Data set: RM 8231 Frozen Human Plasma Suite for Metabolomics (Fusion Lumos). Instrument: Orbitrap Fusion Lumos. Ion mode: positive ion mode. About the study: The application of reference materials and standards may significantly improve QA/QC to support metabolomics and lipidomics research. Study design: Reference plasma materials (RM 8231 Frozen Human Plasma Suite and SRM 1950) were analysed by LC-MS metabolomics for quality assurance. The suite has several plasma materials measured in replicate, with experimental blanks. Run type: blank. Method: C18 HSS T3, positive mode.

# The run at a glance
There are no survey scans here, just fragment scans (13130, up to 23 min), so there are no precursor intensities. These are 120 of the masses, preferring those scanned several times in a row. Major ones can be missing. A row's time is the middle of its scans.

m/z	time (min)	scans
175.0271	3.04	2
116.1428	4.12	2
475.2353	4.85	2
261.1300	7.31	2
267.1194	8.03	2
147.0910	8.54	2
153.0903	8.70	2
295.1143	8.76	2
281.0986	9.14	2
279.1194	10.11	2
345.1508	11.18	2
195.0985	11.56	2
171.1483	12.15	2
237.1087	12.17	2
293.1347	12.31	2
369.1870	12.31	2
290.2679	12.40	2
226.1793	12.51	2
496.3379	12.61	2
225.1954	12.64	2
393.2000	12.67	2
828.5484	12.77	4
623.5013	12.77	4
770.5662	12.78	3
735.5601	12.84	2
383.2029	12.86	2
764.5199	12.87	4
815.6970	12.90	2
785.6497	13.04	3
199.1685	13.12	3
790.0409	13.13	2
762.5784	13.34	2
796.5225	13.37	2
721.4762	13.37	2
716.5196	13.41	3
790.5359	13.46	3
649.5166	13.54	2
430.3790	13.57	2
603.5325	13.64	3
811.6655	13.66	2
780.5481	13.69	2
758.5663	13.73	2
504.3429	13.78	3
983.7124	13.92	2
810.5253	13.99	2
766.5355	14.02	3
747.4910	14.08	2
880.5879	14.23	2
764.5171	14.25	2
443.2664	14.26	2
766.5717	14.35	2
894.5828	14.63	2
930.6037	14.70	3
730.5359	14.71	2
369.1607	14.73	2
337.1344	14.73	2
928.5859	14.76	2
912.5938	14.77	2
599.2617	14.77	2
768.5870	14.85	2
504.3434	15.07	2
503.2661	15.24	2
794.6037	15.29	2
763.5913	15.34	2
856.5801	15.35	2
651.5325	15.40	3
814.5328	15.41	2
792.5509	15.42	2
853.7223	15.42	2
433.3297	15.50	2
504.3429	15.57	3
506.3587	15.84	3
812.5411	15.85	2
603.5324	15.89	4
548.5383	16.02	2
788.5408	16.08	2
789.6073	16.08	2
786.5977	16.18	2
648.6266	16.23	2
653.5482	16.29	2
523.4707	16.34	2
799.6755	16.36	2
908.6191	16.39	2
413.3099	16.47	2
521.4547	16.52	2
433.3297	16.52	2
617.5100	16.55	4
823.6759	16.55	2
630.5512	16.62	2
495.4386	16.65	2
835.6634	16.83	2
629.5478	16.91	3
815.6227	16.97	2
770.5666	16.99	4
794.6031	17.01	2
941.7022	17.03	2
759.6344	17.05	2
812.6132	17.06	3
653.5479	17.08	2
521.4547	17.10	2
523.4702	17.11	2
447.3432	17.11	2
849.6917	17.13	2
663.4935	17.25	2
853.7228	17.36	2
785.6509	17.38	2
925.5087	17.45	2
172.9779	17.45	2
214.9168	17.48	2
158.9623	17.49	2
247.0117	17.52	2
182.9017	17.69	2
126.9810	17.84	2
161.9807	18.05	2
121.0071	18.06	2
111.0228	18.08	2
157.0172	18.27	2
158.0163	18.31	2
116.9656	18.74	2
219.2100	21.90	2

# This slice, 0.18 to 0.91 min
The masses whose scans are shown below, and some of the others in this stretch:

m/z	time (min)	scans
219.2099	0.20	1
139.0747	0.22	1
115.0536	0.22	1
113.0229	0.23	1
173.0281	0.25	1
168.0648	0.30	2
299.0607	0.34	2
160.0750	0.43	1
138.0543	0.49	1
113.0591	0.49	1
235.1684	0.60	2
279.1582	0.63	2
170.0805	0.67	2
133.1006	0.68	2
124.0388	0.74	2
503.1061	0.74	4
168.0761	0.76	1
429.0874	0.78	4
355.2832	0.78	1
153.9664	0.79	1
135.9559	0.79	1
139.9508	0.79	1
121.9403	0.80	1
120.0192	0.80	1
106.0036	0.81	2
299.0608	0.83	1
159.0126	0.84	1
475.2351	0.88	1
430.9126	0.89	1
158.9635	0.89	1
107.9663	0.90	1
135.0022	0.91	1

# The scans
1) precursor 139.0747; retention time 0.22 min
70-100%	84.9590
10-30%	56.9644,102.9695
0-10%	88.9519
Tentative composition C8H11O2+. Some main peaks are unassigned, so the spectrum may be mixed.

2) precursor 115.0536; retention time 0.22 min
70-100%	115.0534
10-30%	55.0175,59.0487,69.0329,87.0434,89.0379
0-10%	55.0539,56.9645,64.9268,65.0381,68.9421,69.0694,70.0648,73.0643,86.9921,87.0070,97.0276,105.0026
Low-mass fragments fit 89.0379 C7H5+.

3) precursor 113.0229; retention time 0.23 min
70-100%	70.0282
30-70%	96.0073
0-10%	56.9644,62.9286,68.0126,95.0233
Tentative composition C5H5O3+. Some main peaks are unassigned, so the spectrum may be mixed.

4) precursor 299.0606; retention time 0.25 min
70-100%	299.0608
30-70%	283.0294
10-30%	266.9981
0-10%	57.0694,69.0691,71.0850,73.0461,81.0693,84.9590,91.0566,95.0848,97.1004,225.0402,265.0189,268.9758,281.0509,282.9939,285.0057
Low-mass fragments fit 95.0848 C7H11+, 81.0693 C6H9+, 71.0850 C5H11+, 69.0691 C5H9+, 57.0694 C4H9+.

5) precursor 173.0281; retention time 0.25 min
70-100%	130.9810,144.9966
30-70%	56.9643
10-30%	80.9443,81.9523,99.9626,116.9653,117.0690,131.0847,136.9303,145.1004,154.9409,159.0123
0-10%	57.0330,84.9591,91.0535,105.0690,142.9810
Likely inorganic or metal-containing ion. A better scan would help confirm this. Confidence 0.78.

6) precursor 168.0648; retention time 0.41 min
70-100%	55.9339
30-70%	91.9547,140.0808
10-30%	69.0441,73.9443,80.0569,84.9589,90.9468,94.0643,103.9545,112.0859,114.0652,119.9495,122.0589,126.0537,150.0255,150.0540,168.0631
Tentative composition C8H10NO3+. Some main peaks are unassigned, so the spectrum may be mixed.

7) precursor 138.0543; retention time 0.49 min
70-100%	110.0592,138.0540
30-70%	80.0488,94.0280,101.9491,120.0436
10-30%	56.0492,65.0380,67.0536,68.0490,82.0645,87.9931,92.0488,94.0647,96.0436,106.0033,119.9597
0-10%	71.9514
[M+H-H2O]+ of C7H9NO3; a weak lead is 1-(2-hydroxyethyl)pyrrole-2-carboxylic acid, O=C(O)c1cccn1CCO or something close to it. Confidence 0.51.
Ranked candidates:
  1-(2-hydroxyethyl)pyrrole-2-carboxylic acid, O=C(O)c1cccn1CCO as [M+H-H2O]+: 0.27
  4,5-dihydro-1H-pyrano[3,4-b]pyrrol-7-one, O=C1OCCc2cc[nH]c21 as [M+H]+: 0.03
  not listed: 0.70
Peak formulas, by exact mass:
  m/z 138.0540 precursor
  m/z 120.0436 C7H6NO+ loss of H2O
  m/z 110.0592 C6H8NO+ loss of CO
  m/z 96.0436 C5H6NO+ loss of C2H2O
  m/z 94.0647 C6H8N+ loss of CO2
  m/z 94.0280 C5H4NO+ loss of C2H4O
  m/z 92.0488 C6H6N+ loss of CH2O2
  m/z 82.0645 C5H8N+ loss of C2O2
  m/z 80.0488 C5H6N+ loss of C2H2O2
  m/z 68.0490 C4H6N+ loss of C3H2O2
  m/z 67.0536 C5H7+ loss of C2HNO2
  m/z 65.0380 C5H5+ loss of C2H3NO2
  m/z 56.0492 C3H6N+ loss of C4H2O2

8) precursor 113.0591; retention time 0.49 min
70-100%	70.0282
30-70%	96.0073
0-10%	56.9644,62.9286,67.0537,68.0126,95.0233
Ion C6H9O2+, likely [M+H]+ of C6H8O2; structure open. Some main peaks are unassigned, so the spectrum may be mixed.

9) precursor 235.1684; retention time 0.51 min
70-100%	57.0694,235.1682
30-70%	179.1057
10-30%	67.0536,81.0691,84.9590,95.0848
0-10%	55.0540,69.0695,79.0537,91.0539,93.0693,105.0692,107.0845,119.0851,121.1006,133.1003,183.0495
[M+H]+ of C15H22O2; a weak lead is 3,5-Ditert-butyl-4-hydroxybenzaldehyde, CC(C)(C)c1cc(C=O)cc(C(C)(C)C)c1O or something close to it. Confidence 0.53.
Ranked candidates for C15H22O2 [M+H]+:
  3,5-Ditert-butyl-4-hydroxybenzaldehyde, CC(C)(C)c1cc(C=O)cc(C(C)(C)C)c1O: 0.36
  3,5-Di-tert-butylsalicylaldehyde, CC(C)(C)c1cc(C=O)c(O)c(C(C)(C)C)c1: 0.12
  not listed: 0.52
Peak formulas, by exact mass:
  m/z 235.1682 precursor
  m/z 179.1057 C11H15O2+ loss of C4H8
  m/z 133.1003 C10H13+ loss of C5H10O2
  m/z 121.1006 C9H13+ loss of C6H10O2
  m/z 119.0851 C9H11+ loss of C6H12O2
  m/z 107.0845 C8H11+ loss of C7H12O2
  m/z 105.0692 C8H9+ loss of C7H14O2
  m/z 95.0848 C7H11+ loss of C8H12O2
  m/z 93.0693 C7H9+ loss of C8H14O2
  m/z 91.0539 C7H7+ loss of C8H16O2
  m/z 81.0691 C6H9+ loss of C9H14O2
  m/z 79.0537 C6H7+ loss of C9H16O2
  m/z 69.0695 C5H9+ loss of C10H14O2
  m/z 67.0536 C5H7+ loss of C10H16O2
  m/z 57.0694 C4H9+ loss of C11H14O2
  m/z 55.0540 C4H7+ loss of C11H16O2

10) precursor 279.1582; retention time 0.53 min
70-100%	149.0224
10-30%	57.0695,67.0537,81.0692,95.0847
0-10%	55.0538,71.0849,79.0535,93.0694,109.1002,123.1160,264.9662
Ion C16H23O4+, likely [M+H]+ of C16H22O4; structure open. Confidence 0.99. Class: Benzene and substituted derivatives.
Peak formulas, by exact mass:
  m/z 149.0224 C8H5O3+ loss of C8H18O
  m/z 123.1160 C9H15+ loss of C7H8O4
  m/z 109.1002 C8H13+ loss of C8H10O4
  m/z 95.0847 C7H11+ loss of C9H12O4
  m/z 93.0694 C7H9+ loss of C9H14O4
  m/z 81.0692 C6H9+ loss of C10H14O4
  m/z 79.0535 C6H7+
  m/z 71.0849 C5H11+
  m/z 67.0537 C5H7+
  m/z 57.0695 C4H9+
  m/z 55.0538 C4H7+

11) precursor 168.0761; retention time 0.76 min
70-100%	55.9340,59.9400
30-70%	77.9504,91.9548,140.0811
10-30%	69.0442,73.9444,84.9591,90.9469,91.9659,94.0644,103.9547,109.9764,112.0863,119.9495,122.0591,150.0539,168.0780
Tentative composition C7H10N3O2+. A better scan would help confirm this. Some main peaks are unassigned, so the spectrum may be mixed.

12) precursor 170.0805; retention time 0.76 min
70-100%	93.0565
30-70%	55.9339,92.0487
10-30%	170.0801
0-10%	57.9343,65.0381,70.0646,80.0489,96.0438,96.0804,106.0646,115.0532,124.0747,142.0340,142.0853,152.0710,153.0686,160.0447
Ion C8H12NO3+, likely [M+H]+ of C8H11NO3; structure open. Confidence 0.71.
Ranked candidates for C8H11NO3 [M+H]+:
  pyridoxine, Cc1ncc(CO)c(CO)c1O: 0.12
  2-hydroxy-1-[1-(2-hydroxyethyl)pyrrol-2-yl]ethanone, O=C(CO)c1cccn1CCO: 0.06
  7-(hydroxymethyl)-2,3-dihydro-1H-pyrrolizine-1,2-diol, OCc1ccn2c1C(O)C(O)C2: 0.04
  not listed: 0.78
Peak formulas, by exact mass:
  m/z 170.0801 precursor
  m/z 142.0853 C7H12NO2+ loss of CO
  m/z 124.0747 C7H10NO+ loss of CH2O2
  m/z 106.0646 C7H8N+ loss of CH2O2 + H2O
  m/z 96.0804 C6H10N+ loss of C2H2O3
  m/z 96.0438 C5H6NO+ loss of C3H6O2
  m/z 93.0565 C6H7N+•
  m/z 92.0487 C6H6N+ loss of C2H6O3
  m/z 80.0489 C5H6N+ loss of C3H6O3
  m/z 70.0646 C4H8N+ loss of C4H4O3
  m/z 65.0381 C5H5+ loss of C3H7NO3

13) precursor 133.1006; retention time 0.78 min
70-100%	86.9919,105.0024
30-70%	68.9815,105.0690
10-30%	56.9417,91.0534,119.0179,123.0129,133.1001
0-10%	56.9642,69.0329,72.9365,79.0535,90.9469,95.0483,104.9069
Ion formula C10H13+; adduct and structure open. A better scan would help confirm this. Some main peaks are unassigned, so the spectrum may be mixed.

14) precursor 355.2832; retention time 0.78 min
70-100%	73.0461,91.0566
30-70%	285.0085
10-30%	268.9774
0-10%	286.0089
Likely siloxane background ion. Confidence 0.95.

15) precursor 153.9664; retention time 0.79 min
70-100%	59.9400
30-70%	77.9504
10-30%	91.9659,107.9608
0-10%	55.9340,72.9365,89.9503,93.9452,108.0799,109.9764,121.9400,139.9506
Likely inorganic or metal-containing ion. Confidence 0.80.

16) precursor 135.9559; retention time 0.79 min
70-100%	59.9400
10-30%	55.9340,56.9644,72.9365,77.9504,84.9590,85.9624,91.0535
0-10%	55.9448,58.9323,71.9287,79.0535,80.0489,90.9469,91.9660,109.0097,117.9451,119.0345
Likely inorganic or metal-containing ion. Confidence 0.80.

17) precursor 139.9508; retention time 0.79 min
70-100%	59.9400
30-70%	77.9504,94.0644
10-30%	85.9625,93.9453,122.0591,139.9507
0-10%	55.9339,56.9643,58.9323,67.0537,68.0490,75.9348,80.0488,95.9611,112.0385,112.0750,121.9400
Mass differences fit CH2O2 to 93.9453.

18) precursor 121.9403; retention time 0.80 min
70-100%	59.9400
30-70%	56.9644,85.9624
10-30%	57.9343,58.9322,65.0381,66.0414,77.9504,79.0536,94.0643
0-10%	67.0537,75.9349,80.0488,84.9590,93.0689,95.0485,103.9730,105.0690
Mass differences fit HCl to 85.9624, CO2 to 77.9504.

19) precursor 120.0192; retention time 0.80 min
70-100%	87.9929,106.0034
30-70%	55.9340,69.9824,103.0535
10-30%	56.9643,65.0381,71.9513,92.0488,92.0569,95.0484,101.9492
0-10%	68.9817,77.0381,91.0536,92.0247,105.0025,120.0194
Mass differences fit CH4O to 87.9929. Low-mass fragments fit 65.0381 C5H5+.

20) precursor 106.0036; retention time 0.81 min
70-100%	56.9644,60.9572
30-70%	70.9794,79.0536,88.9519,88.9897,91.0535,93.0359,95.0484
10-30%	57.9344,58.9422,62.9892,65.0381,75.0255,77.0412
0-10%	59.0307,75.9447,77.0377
No annotation.

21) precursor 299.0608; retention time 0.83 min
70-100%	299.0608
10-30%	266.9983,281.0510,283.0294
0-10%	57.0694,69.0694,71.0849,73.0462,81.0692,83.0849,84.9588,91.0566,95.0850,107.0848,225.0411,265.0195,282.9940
Low-mass fragments fit 95.0850 C7H11+, 83.0849 C6H11+, 81.0692 C6H9+, 71.0849 C5H11+, 69.0694 C5H9+, 57.0694 C4H9+.

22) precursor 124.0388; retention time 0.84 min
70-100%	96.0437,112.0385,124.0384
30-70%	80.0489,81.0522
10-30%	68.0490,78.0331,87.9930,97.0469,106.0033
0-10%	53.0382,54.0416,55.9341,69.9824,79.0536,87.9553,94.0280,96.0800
Ion C6H6NO2+, likely [M+H]+ of C6H5NO2; structure open. Confidence 0.81.
Peak formulas, by exact mass:
  m/z 124.0384 precursor
  m/z 96.0437 C5H6NO+ loss of CO
  m/z 94.0280 C5H4NO+ loss of CH2O
  m/z 80.0489 C5H6N+ loss of CO2
  m/z 78.0331 C5H4N+ loss of CH2O2
  m/z 68.0490 C4H6N+ loss of C2O2
  m/z 53.0382 C4H5+ loss of C2HNO2

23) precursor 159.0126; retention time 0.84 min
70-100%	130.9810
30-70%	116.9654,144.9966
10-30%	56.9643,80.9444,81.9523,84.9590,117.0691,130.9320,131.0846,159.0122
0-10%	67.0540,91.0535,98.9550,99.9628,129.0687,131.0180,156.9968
Mass differences fit C2H4 to 130.9810, C3H6 to 116.9654.

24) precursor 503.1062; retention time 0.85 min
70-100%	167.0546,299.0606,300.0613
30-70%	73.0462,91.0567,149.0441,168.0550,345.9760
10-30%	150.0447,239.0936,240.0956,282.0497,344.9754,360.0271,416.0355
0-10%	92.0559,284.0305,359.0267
Likely siloxane background ion. Confidence 0.95.

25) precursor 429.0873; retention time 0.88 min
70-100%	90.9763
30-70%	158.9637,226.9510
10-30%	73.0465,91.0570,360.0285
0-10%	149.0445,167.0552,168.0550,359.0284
Likely siloxane background ion. A better scan would help confirm this. Confidence 0.93.

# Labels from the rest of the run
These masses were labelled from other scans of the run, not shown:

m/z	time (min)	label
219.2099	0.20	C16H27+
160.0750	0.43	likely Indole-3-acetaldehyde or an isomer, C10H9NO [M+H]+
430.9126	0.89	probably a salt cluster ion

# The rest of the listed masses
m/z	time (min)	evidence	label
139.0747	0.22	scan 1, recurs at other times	tentatively C8H11O2+ (the spectrum may be mixed) (perhaps background, or a peak's tail)
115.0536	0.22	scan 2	not assigned
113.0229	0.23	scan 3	tentatively C5H5O3+ (the spectrum may be mixed)
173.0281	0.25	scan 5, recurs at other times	probably an inorganic or metal-containing ion (perhaps background, or a peak's tail)
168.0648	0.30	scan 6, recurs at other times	tentatively C8H10NO3+ (the spectrum may be mixed) (perhaps background, or a peak's tail)
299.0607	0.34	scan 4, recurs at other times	not assigned (perhaps background, or a peak's tail)
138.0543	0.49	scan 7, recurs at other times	tentatively 1-(2-hydroxyethyl)pyrrole-2-carboxylic acid or an isomer, C7H9NO3 [M+H-H2O]+ (perhaps background, or a peak's tail)
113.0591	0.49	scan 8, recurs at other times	probably C6H8O2 [M+H]+ (the spectrum may be mixed) (perhaps background, or a peak's tail)
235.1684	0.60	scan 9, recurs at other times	tentatively 3,5-Ditert-butyl-4-hydroxybenzaldehyde or an isomer, C15H22O2 [M+H]+, usually a lab contaminant (perhaps background, or a peak's tail)
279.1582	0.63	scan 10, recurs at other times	probably C16H22O4 [M+H]+ (perhaps background, or a peak's tail)
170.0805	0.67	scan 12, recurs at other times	probably C8H11NO3 [M+H]+ (perhaps background, or a peak's tail)
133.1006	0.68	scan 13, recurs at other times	probably C10H13+ (the spectrum may be mixed) (perhaps background, or a peak's tail)
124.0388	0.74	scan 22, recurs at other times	probably C6H5NO2 [M+H]+ (perhaps background, or a peak's tail)
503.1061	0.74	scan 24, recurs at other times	probably a siloxane background ion (perhaps background, or a peak's tail)
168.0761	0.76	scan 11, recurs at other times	tentatively C7H10N3O2+ (the spectrum may be mixed) (perhaps background, or a peak's tail)
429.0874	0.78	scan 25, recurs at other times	probably a siloxane background ion (perhaps background, or a peak's tail)
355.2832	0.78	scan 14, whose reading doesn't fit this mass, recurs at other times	not assigned (perhaps background, or a peak's tail)
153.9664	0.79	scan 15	probably an inorganic or metal-containing ion
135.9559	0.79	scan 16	probably an inorganic or metal-containing ion
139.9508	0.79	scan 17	not assigned
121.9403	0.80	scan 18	not assigned
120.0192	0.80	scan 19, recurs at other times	not assigned (perhaps background, or a peak's tail)
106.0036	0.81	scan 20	not assigned
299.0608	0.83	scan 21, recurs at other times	not assigned (perhaps background, or a peak's tail)
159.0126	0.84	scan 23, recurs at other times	not assigned (perhaps background, or a peak's tail)
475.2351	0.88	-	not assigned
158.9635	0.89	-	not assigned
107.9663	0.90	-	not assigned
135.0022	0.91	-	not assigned